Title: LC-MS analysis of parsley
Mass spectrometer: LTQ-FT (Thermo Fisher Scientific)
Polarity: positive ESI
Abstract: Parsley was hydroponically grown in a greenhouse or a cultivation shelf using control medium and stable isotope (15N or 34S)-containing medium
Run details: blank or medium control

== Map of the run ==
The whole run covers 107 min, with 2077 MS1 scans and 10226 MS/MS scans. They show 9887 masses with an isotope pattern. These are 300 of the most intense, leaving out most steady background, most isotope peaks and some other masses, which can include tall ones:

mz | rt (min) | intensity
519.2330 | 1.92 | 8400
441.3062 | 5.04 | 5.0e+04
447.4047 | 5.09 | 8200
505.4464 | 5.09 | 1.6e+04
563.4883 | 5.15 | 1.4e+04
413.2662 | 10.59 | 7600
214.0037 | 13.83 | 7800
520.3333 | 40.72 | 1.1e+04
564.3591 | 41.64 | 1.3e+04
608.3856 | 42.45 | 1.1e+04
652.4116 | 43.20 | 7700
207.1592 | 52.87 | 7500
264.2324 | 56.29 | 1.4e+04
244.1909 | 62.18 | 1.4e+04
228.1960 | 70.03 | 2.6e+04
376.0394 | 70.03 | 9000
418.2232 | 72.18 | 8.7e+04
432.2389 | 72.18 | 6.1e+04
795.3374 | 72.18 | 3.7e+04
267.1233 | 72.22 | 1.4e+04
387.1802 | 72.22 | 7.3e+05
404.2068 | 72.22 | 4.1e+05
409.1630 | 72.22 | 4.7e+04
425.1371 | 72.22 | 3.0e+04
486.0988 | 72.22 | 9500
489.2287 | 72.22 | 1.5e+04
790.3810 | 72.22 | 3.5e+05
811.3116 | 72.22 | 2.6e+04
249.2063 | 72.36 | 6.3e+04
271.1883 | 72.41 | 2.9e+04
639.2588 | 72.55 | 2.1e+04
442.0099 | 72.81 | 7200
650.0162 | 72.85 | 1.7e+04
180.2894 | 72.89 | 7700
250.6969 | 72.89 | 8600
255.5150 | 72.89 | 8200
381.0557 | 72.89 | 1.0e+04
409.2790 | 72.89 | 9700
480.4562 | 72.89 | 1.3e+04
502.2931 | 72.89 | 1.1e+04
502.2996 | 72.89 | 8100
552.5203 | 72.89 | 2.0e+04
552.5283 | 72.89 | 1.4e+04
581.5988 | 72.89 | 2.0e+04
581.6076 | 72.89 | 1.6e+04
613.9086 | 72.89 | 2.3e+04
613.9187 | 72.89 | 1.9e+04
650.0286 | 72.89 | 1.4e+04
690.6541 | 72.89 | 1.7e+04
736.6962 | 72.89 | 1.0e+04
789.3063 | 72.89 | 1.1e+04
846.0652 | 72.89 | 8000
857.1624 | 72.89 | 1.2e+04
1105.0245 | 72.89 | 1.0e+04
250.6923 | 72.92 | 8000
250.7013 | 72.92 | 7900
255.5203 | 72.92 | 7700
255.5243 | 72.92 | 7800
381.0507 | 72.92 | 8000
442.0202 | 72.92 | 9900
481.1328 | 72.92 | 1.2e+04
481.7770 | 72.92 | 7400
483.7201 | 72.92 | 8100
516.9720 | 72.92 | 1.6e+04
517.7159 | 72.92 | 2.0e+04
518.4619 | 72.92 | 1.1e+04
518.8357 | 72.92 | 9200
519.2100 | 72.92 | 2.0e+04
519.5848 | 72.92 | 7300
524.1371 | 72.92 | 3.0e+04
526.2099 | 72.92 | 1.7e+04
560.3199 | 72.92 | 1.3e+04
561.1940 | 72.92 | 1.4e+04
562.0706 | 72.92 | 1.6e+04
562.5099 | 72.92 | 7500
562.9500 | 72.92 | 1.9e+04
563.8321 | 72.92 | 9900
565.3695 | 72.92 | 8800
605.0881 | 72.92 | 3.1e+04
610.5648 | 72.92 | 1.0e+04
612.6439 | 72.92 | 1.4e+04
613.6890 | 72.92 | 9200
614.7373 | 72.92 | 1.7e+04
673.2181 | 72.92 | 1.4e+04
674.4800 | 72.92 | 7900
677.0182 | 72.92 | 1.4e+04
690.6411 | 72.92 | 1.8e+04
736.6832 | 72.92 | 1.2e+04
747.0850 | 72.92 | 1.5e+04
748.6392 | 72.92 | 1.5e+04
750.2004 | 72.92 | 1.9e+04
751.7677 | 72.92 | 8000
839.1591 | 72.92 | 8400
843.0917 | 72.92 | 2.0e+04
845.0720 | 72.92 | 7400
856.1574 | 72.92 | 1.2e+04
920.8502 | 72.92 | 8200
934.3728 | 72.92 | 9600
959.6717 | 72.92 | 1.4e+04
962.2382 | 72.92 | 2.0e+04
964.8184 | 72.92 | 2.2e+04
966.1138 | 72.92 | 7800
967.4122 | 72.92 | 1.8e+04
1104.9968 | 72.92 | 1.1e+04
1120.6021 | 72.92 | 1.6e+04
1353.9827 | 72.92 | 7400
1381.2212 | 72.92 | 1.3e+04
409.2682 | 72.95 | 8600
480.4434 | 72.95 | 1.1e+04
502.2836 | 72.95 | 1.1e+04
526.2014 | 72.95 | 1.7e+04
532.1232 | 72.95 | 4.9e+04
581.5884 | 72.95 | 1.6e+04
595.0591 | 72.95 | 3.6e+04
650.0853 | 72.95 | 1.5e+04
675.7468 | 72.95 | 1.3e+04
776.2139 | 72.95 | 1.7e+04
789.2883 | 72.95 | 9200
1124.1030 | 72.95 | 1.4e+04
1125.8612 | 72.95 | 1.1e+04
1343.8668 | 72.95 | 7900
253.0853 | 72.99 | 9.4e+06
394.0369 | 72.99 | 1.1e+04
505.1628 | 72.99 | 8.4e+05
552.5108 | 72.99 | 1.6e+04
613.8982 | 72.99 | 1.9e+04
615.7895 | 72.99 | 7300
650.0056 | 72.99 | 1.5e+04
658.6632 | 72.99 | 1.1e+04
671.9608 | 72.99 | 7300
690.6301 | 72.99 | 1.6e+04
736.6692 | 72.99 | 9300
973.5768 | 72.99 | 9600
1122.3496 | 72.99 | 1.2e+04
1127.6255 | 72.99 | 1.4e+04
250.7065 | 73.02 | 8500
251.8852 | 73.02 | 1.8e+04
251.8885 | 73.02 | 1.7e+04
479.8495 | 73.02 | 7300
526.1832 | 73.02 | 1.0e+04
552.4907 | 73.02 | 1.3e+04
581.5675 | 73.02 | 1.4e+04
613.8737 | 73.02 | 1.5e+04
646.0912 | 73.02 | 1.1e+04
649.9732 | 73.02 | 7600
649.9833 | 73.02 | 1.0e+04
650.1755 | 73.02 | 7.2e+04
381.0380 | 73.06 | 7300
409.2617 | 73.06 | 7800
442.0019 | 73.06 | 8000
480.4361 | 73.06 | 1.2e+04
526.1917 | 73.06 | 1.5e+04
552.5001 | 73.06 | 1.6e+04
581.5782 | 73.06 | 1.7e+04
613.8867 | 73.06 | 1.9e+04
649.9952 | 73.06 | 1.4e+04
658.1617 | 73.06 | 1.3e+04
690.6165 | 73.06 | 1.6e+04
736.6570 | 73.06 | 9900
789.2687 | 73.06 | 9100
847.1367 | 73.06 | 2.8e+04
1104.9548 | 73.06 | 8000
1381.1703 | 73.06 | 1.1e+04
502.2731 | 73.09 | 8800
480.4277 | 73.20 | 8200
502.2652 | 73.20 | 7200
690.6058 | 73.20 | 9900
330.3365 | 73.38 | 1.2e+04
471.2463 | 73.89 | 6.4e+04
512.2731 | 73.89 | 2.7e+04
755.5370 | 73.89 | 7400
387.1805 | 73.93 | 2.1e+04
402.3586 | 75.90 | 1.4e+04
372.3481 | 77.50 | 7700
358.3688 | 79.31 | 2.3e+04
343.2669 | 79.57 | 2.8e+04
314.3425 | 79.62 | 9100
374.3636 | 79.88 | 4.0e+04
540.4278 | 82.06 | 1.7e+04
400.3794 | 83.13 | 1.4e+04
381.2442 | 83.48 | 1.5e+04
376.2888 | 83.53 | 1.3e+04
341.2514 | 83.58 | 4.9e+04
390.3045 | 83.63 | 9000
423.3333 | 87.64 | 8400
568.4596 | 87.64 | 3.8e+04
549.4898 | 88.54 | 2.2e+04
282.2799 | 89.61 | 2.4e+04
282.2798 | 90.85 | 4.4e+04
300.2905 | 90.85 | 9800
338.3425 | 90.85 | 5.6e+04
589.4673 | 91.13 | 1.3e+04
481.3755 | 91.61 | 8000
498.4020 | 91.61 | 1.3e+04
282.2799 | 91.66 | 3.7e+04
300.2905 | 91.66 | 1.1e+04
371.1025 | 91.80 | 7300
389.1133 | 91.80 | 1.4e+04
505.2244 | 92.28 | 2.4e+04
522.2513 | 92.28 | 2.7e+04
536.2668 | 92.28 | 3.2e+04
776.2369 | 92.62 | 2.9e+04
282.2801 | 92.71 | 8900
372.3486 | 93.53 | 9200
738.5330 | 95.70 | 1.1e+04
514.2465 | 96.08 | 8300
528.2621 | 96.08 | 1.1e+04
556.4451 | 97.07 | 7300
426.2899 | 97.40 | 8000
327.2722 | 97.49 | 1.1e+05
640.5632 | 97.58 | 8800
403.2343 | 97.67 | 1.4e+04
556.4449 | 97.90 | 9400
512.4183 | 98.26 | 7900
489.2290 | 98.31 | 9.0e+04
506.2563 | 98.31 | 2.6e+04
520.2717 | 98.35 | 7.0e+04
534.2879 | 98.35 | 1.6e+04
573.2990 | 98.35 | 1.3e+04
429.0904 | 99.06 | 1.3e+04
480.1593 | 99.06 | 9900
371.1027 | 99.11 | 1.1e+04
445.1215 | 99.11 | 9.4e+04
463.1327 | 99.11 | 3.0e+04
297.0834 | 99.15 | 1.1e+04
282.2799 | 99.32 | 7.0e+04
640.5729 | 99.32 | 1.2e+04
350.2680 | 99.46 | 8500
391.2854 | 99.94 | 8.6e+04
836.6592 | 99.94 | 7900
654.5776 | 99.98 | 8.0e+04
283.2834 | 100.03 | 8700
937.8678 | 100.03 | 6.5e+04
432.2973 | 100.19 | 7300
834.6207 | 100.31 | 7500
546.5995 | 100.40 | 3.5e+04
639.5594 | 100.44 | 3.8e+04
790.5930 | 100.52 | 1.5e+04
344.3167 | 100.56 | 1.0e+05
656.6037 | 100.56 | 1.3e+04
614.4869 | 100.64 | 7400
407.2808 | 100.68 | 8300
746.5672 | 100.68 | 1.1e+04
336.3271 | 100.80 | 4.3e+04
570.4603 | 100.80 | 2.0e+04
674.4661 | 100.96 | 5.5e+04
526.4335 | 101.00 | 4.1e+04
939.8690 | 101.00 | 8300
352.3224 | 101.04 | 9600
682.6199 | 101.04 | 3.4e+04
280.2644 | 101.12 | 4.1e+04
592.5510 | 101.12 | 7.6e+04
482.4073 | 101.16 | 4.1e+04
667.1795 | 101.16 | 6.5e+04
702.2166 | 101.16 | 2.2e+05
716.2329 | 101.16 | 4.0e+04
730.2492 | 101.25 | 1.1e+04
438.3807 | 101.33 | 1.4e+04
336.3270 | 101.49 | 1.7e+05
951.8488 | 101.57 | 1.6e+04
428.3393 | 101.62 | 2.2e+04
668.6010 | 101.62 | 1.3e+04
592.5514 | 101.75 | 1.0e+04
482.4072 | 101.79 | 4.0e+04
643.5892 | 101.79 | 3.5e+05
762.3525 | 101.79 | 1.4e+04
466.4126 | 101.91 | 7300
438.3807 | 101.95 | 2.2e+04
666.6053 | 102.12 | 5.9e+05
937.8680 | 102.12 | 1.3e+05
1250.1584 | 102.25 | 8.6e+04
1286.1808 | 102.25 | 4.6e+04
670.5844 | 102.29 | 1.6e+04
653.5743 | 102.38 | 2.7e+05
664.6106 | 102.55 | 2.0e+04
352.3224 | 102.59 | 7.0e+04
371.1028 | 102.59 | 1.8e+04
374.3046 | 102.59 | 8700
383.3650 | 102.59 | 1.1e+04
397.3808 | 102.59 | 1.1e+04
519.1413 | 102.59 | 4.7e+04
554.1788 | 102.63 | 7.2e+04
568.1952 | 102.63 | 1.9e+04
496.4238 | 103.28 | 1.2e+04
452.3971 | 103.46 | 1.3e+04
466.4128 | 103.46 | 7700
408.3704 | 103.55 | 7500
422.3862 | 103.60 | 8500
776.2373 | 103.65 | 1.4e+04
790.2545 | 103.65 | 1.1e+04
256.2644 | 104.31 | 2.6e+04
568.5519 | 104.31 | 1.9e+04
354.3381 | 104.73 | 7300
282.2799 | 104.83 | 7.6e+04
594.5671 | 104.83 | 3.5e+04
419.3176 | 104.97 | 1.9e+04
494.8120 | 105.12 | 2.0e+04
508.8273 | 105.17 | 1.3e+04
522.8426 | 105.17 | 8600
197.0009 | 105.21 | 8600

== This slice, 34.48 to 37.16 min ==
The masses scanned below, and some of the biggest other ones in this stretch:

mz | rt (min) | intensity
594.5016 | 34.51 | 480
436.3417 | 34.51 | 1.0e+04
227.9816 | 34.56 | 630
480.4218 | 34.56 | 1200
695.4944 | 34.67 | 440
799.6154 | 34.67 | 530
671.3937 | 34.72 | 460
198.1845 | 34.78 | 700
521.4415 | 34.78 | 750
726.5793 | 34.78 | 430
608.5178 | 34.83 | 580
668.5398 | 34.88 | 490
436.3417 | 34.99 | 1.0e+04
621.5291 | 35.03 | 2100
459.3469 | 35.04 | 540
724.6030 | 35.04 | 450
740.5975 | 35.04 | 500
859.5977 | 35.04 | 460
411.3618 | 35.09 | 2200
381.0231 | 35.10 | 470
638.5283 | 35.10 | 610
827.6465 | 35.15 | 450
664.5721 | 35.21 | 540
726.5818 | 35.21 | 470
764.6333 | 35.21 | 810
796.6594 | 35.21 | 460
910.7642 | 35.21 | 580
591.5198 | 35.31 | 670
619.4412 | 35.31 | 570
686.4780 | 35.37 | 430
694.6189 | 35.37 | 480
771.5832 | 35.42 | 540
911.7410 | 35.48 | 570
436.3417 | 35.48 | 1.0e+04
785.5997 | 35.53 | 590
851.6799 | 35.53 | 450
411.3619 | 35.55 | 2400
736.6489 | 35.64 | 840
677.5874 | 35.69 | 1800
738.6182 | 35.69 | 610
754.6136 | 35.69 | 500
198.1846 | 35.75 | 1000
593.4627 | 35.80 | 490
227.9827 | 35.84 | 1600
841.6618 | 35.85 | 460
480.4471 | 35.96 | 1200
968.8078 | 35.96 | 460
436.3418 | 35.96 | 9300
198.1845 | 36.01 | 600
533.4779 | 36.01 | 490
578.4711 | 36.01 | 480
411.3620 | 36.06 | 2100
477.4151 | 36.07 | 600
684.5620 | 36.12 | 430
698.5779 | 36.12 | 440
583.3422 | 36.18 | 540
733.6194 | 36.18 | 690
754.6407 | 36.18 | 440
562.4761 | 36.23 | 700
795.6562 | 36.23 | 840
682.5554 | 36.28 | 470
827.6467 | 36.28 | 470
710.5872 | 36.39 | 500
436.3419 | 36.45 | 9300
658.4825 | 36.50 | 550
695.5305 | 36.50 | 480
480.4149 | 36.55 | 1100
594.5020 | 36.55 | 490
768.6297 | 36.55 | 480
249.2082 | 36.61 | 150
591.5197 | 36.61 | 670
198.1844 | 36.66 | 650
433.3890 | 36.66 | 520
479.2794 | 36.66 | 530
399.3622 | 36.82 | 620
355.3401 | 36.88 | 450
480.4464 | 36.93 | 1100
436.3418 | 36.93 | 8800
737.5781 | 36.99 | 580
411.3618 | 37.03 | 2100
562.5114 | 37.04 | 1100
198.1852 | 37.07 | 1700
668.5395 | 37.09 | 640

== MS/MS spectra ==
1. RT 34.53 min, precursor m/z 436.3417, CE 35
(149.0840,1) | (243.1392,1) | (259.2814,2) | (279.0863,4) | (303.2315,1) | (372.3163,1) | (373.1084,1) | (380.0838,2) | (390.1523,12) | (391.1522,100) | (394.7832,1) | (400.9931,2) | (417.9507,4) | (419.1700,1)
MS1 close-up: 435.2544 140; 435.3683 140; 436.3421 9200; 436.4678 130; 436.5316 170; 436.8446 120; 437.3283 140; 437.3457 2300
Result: Ion formula probably C26H46NO4+. Some main peaks are unassigned, so the spectrum may be mixed.

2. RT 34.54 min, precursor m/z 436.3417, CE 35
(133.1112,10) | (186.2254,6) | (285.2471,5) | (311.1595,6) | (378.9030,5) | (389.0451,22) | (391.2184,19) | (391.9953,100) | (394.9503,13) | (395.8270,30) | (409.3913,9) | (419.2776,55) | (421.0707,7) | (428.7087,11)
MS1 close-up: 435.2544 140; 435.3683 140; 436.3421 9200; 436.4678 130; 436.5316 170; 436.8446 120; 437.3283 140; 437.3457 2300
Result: Ion formula probably C26H46NO4+. Some main peaks are unassigned, so the spectrum may be mixed.

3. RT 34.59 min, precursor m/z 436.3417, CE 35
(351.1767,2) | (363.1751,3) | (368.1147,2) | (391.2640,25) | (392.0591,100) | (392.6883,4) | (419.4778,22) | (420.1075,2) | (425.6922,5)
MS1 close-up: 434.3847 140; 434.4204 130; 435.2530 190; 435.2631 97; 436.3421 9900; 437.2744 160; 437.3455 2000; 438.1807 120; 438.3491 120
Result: Ion formula probably C26H46NO4+. Some main peaks are unassigned, so the spectrum may be mixed.

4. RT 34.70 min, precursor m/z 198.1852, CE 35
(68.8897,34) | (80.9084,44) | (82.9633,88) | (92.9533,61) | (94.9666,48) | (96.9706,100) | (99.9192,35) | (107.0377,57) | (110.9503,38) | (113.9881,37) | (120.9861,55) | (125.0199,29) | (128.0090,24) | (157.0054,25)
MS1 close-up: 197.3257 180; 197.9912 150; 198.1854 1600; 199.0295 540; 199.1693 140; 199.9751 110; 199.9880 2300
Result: Ion formula probably C12H24NO+. Some main peaks are unassigned, so the spectrum may be mixed.

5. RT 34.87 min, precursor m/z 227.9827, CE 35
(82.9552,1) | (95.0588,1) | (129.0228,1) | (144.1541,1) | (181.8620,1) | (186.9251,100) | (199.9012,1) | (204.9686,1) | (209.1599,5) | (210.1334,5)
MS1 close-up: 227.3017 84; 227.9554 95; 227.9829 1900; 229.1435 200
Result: Likely inorganic or metal-containing ion.

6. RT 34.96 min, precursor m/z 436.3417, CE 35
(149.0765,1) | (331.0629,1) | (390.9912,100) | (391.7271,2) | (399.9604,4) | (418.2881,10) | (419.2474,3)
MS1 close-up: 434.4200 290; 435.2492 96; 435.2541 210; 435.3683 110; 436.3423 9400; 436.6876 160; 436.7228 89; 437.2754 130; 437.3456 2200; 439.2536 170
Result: Ion formula probably C26H46NO4+. Some main peaks are unassigned, so the spectrum may be mixed.

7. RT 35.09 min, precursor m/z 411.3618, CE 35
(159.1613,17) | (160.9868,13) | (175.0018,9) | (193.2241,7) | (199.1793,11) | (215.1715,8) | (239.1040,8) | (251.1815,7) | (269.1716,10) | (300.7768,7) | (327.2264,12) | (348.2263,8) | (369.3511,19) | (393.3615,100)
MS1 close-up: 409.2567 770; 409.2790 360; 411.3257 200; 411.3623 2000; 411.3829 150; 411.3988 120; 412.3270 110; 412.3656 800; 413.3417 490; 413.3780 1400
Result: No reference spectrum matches. No formula scored well. Losses from the precursor: C2H2O to 369.3511.

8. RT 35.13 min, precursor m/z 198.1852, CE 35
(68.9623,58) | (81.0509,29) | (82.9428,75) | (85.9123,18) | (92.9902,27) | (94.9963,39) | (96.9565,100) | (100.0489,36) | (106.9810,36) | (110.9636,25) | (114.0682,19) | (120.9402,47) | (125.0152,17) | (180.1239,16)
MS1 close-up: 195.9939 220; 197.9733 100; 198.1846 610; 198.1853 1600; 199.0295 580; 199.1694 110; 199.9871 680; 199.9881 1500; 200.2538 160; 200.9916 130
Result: Ion formula probably C12H24NO+. Some main peaks are unassigned, so the spectrum may be mixed.

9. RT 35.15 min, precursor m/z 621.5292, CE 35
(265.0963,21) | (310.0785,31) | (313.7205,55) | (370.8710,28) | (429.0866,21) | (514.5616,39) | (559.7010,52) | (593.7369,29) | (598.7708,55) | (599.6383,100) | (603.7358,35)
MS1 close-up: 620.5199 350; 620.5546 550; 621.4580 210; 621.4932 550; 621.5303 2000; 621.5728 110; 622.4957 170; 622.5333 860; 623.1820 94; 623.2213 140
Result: Likely inorganic or metal-containing ion.

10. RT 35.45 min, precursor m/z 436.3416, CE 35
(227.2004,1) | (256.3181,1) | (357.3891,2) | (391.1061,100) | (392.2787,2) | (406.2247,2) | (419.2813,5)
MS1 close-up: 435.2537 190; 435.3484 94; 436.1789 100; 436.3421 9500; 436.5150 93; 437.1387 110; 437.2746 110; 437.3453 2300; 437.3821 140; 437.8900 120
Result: Ion formula probably C26H46NO4+. Some main peaks are unassigned, so the spectrum may be mixed.

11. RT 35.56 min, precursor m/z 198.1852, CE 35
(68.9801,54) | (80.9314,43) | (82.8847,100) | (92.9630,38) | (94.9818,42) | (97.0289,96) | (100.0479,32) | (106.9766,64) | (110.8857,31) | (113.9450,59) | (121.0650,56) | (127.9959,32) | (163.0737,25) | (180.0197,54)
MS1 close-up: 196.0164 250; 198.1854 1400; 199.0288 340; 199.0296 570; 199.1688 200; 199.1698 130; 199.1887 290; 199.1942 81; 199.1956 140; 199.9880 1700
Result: Ion formula probably C12H24NO+. Some main peaks are unassigned, so the spectrum may be mixed.

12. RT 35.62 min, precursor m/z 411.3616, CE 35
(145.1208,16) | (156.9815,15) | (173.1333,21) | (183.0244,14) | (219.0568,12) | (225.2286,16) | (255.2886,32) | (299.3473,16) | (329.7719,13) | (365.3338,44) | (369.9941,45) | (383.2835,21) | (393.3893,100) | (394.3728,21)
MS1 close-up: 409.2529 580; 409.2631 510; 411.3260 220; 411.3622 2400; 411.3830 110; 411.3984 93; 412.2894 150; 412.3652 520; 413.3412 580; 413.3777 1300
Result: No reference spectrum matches. No formula scored well.

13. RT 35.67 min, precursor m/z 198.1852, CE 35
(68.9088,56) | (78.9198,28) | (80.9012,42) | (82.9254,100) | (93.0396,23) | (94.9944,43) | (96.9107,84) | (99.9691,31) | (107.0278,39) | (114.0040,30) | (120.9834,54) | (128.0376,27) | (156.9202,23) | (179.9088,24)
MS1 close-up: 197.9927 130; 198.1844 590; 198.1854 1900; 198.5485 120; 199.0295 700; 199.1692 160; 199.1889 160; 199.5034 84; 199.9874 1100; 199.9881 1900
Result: Ion formula probably C12H24NO+. Some main peaks are unassigned, so the spectrum may be mixed.

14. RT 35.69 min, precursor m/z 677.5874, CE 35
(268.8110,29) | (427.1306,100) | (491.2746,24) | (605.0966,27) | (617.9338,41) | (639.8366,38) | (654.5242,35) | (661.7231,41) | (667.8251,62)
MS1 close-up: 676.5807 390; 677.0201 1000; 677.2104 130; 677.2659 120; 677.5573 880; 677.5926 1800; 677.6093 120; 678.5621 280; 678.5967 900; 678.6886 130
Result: Likely inorganic or metal-containing ion. The spectrum may be mixed.

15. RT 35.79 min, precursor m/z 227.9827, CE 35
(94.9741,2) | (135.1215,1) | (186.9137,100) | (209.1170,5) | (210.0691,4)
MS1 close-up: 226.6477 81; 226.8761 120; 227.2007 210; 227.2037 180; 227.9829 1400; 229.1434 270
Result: Likely inorganic or metal-containing ion. A better scan would help confirm this.

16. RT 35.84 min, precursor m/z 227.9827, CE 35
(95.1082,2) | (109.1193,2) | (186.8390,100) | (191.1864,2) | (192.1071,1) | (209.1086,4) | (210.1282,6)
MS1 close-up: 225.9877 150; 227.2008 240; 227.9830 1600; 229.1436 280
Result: Likely inorganic or metal-containing ion.

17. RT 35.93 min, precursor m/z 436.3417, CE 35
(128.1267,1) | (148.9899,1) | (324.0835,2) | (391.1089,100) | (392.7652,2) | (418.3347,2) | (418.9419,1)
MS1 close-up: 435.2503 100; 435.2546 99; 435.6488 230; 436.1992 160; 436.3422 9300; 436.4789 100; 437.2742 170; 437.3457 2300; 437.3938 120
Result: Ion formula probably C26H46NO4+. Some main peaks are unassigned, so the spectrum may be mixed.

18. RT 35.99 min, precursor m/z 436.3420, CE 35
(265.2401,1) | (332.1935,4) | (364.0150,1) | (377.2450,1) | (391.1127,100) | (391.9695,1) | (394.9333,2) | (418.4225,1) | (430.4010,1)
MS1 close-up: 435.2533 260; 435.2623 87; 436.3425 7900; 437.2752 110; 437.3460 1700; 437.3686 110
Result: Ion formula probably C26H46NO4+. Some main peaks are unassigned, so the spectrum may be mixed.

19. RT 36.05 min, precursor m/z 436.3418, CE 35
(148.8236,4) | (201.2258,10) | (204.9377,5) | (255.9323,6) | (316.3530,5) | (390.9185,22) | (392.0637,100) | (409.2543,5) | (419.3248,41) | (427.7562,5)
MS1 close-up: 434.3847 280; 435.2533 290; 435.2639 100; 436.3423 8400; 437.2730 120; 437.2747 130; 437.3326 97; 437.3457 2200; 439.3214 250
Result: Ion formula probably C26H46NO4+. Some main peaks are unassigned, so the spectrum may be mixed.

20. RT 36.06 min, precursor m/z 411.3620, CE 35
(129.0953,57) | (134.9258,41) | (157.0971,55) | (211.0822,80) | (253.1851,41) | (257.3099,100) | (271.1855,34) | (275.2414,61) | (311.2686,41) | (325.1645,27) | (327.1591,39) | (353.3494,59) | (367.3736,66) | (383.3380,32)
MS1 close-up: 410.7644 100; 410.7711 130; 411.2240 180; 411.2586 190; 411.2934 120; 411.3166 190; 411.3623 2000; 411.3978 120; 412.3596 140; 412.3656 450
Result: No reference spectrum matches. No formula scored well. Losses from the precursor: CO2 to 367.3736.

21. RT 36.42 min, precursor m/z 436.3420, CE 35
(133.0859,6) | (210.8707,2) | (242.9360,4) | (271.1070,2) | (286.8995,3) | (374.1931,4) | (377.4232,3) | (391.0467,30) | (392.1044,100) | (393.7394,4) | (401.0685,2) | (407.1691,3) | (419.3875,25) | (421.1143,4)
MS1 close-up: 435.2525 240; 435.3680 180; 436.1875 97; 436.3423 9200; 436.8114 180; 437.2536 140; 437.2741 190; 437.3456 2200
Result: Ion formula probably C26H46NO4+. Some main peaks are unassigned, so the spectrum may be mixed.

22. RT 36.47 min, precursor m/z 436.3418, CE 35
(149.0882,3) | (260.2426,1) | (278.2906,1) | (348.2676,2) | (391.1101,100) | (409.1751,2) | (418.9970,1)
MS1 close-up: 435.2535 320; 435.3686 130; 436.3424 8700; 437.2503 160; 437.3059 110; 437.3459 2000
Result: Ion formula probably C26H46NO4+. Some main peaks are unassigned, so the spectrum may be mixed.

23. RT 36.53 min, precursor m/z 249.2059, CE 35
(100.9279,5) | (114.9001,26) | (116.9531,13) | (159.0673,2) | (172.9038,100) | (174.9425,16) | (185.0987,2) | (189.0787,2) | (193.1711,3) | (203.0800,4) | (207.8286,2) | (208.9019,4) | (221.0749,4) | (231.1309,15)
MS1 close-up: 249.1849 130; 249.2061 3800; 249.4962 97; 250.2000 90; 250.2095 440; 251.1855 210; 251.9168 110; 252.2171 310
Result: Likely inorganic or metal-containing ion. A better scan would help confirm this.

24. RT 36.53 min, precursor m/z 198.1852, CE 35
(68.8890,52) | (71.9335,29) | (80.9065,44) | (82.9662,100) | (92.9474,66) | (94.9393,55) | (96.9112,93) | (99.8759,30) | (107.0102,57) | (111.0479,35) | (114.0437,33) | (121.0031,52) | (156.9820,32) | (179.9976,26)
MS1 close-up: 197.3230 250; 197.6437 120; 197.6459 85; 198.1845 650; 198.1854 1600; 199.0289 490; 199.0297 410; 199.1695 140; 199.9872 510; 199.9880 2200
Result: Ion formula probably C12H24NO+. Some main peaks are unassigned, so the spectrum may be mixed.

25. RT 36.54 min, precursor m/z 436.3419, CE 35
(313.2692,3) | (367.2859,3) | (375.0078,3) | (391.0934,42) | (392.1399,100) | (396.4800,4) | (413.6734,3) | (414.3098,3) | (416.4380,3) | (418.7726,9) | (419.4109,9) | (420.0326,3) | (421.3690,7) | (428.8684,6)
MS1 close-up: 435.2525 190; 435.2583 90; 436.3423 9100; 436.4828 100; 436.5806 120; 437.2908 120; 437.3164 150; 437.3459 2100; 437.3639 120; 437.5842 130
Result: Ion formula probably C26H46NO4+. Some main peaks are unassigned, so the spectrum may be mixed.

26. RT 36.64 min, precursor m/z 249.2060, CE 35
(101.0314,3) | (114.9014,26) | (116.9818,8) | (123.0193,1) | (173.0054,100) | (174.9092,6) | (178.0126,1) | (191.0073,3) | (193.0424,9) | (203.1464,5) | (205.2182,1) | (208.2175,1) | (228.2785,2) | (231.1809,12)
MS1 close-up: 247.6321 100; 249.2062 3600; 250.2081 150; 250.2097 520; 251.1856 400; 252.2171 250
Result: Likely inorganic or metal-containing ion. A better scan would help confirm this.

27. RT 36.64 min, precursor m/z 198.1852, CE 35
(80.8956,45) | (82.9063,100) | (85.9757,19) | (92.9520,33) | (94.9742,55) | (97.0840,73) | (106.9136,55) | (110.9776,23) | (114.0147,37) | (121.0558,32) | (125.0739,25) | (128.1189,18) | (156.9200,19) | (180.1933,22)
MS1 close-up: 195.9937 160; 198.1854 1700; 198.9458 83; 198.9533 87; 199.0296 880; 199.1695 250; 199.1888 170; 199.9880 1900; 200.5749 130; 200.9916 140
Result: Ion formula probably C12H24NO+. Some main peaks are unassigned, so the spectrum may be mixed.

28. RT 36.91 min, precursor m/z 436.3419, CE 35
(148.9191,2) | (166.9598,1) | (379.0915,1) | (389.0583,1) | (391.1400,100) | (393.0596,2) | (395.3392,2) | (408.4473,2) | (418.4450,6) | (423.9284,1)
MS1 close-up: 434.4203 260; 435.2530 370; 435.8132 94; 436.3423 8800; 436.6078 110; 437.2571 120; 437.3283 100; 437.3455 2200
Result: Ion formula probably C26H46NO4+. Some main peaks are unassigned, so the spectrum may be mixed.

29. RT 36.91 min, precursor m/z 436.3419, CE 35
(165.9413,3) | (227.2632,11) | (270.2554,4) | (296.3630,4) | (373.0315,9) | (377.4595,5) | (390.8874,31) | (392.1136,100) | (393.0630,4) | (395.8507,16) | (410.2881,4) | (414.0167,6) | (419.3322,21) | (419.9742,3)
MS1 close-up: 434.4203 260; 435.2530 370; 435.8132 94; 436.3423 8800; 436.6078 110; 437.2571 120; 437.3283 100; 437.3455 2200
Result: Ion formula probably C26H46NO4+. Some main peaks are unassigned, so the spectrum may be mixed.

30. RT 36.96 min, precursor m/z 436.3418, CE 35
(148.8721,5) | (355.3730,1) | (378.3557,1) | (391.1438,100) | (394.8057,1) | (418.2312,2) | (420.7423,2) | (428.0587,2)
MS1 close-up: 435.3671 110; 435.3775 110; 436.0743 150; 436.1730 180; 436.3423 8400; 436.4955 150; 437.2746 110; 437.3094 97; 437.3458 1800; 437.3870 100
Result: Ion formula probably C26H46NO4+. Some main peaks are unassigned, so the spectrum may be mixed.

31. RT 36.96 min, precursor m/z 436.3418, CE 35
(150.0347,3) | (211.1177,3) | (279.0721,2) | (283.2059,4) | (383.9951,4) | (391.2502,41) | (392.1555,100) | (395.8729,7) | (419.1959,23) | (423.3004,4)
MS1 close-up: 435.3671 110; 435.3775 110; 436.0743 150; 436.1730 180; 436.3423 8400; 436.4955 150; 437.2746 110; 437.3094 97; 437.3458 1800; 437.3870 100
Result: Ion formula probably C26H46NO4+. Some main peaks are unassigned, so the spectrum may be mixed.

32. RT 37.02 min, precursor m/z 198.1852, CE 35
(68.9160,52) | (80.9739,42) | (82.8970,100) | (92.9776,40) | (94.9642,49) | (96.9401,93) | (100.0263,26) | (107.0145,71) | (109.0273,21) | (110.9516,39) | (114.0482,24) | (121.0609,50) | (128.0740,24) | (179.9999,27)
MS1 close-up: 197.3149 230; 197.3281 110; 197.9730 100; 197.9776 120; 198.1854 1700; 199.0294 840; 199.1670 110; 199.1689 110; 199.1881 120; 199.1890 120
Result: Ion formula probably C12H24NO+. Some main peaks are unassigned, so the spectrum may be mixed.

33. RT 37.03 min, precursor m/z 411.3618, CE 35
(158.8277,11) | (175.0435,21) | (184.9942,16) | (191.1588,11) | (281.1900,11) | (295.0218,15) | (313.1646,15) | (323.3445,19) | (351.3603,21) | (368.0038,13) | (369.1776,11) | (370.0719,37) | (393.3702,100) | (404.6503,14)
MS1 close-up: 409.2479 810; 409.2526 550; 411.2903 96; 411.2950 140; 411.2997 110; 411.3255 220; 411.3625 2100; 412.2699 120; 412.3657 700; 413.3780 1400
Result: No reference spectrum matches. No formula scored well.

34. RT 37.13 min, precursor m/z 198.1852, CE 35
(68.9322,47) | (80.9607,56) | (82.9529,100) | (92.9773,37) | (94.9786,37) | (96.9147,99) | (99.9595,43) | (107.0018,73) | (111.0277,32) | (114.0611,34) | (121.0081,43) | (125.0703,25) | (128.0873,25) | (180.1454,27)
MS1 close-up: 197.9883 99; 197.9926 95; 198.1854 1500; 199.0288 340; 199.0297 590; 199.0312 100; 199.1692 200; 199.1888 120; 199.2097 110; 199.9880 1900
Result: Ion formula probably C12H24NO+. Some main peaks are unassigned, so the spectrum may be mixed.

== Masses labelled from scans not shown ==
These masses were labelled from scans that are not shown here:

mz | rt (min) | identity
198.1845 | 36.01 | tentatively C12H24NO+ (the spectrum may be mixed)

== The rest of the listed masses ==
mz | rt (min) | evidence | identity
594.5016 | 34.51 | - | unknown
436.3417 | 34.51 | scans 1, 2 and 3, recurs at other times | tentatively C26H46NO4+ (the spectrum may be mixed) (perhaps background, or a peak's tail)
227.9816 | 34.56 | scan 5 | probably an inorganic or metal-containing ion
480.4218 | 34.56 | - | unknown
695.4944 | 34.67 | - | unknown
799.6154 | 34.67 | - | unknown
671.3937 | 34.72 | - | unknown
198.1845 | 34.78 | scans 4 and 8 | tentatively C12H24NO+ (the spectrum may be mixed)
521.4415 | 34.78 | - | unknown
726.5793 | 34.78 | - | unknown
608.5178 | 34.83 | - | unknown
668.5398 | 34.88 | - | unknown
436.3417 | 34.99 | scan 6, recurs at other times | tentatively C26H46NO4+ (the spectrum may be mixed) (perhaps background, or a peak's tail)
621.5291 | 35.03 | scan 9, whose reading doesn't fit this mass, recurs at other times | unknown (perhaps background, or a peak's tail)
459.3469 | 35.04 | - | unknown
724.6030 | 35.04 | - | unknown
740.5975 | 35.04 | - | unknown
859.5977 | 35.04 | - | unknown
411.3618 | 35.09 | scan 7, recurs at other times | unknown (perhaps background, or a peak's tail)
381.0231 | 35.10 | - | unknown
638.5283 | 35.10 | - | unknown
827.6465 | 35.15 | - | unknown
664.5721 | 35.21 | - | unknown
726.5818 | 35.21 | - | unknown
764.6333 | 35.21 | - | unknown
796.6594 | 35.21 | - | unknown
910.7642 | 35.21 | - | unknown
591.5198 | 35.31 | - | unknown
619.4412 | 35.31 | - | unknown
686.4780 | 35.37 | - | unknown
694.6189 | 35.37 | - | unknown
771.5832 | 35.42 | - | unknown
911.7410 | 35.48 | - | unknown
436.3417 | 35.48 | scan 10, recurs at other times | tentatively C26H46NO4+ (the spectrum may be mixed) (perhaps background, or a peak's tail)
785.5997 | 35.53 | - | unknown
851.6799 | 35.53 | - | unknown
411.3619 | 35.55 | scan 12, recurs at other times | unknown (perhaps background, or a peak's tail)
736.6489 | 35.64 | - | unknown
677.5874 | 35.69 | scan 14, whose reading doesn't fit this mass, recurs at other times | unknown (perhaps background, or a peak's tail)
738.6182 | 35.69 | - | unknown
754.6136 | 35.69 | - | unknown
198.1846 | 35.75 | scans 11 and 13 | tentatively C12H24NO+ (the spectrum may be mixed)
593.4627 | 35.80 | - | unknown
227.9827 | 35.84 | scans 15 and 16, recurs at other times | probably an inorganic or metal-containing ion (perhaps background, or a peak's tail)
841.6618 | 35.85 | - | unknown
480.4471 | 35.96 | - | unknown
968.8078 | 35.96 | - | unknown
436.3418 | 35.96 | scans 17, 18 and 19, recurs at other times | tentatively C26H46NO4+ (the spectrum may be mixed) (perhaps background, or a peak's tail)
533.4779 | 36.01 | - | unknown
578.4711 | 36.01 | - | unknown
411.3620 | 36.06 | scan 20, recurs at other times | unknown (perhaps background, or a peak's tail)
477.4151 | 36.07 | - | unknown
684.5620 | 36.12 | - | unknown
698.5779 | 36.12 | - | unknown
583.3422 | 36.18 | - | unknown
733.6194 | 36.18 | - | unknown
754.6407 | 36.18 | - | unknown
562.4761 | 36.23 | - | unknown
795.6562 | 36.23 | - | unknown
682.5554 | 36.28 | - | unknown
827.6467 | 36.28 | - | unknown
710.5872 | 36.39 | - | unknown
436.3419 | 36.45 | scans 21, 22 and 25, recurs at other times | tentatively C26H46NO4+ (the spectrum may be mixed) (perhaps background, or a peak's tail)
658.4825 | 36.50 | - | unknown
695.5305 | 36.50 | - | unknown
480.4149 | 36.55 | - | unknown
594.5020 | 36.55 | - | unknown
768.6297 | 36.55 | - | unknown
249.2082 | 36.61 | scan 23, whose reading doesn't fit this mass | unknown
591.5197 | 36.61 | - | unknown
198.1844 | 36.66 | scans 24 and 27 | tentatively C12H24NO+ (the spectrum may be mixed)
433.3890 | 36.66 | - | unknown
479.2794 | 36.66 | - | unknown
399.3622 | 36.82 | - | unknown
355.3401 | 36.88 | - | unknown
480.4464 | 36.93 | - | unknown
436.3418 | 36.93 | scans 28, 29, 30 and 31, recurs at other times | tentatively C26H46NO4+ (the spectrum may be mixed) (perhaps background, or a peak's tail)
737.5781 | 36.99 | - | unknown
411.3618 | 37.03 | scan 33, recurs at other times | unknown (perhaps background, or a peak's tail)
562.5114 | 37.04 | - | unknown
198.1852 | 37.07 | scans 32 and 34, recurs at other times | tentatively C12H24NO+ (the spectrum may be mixed) (perhaps background, or a peak's tail)
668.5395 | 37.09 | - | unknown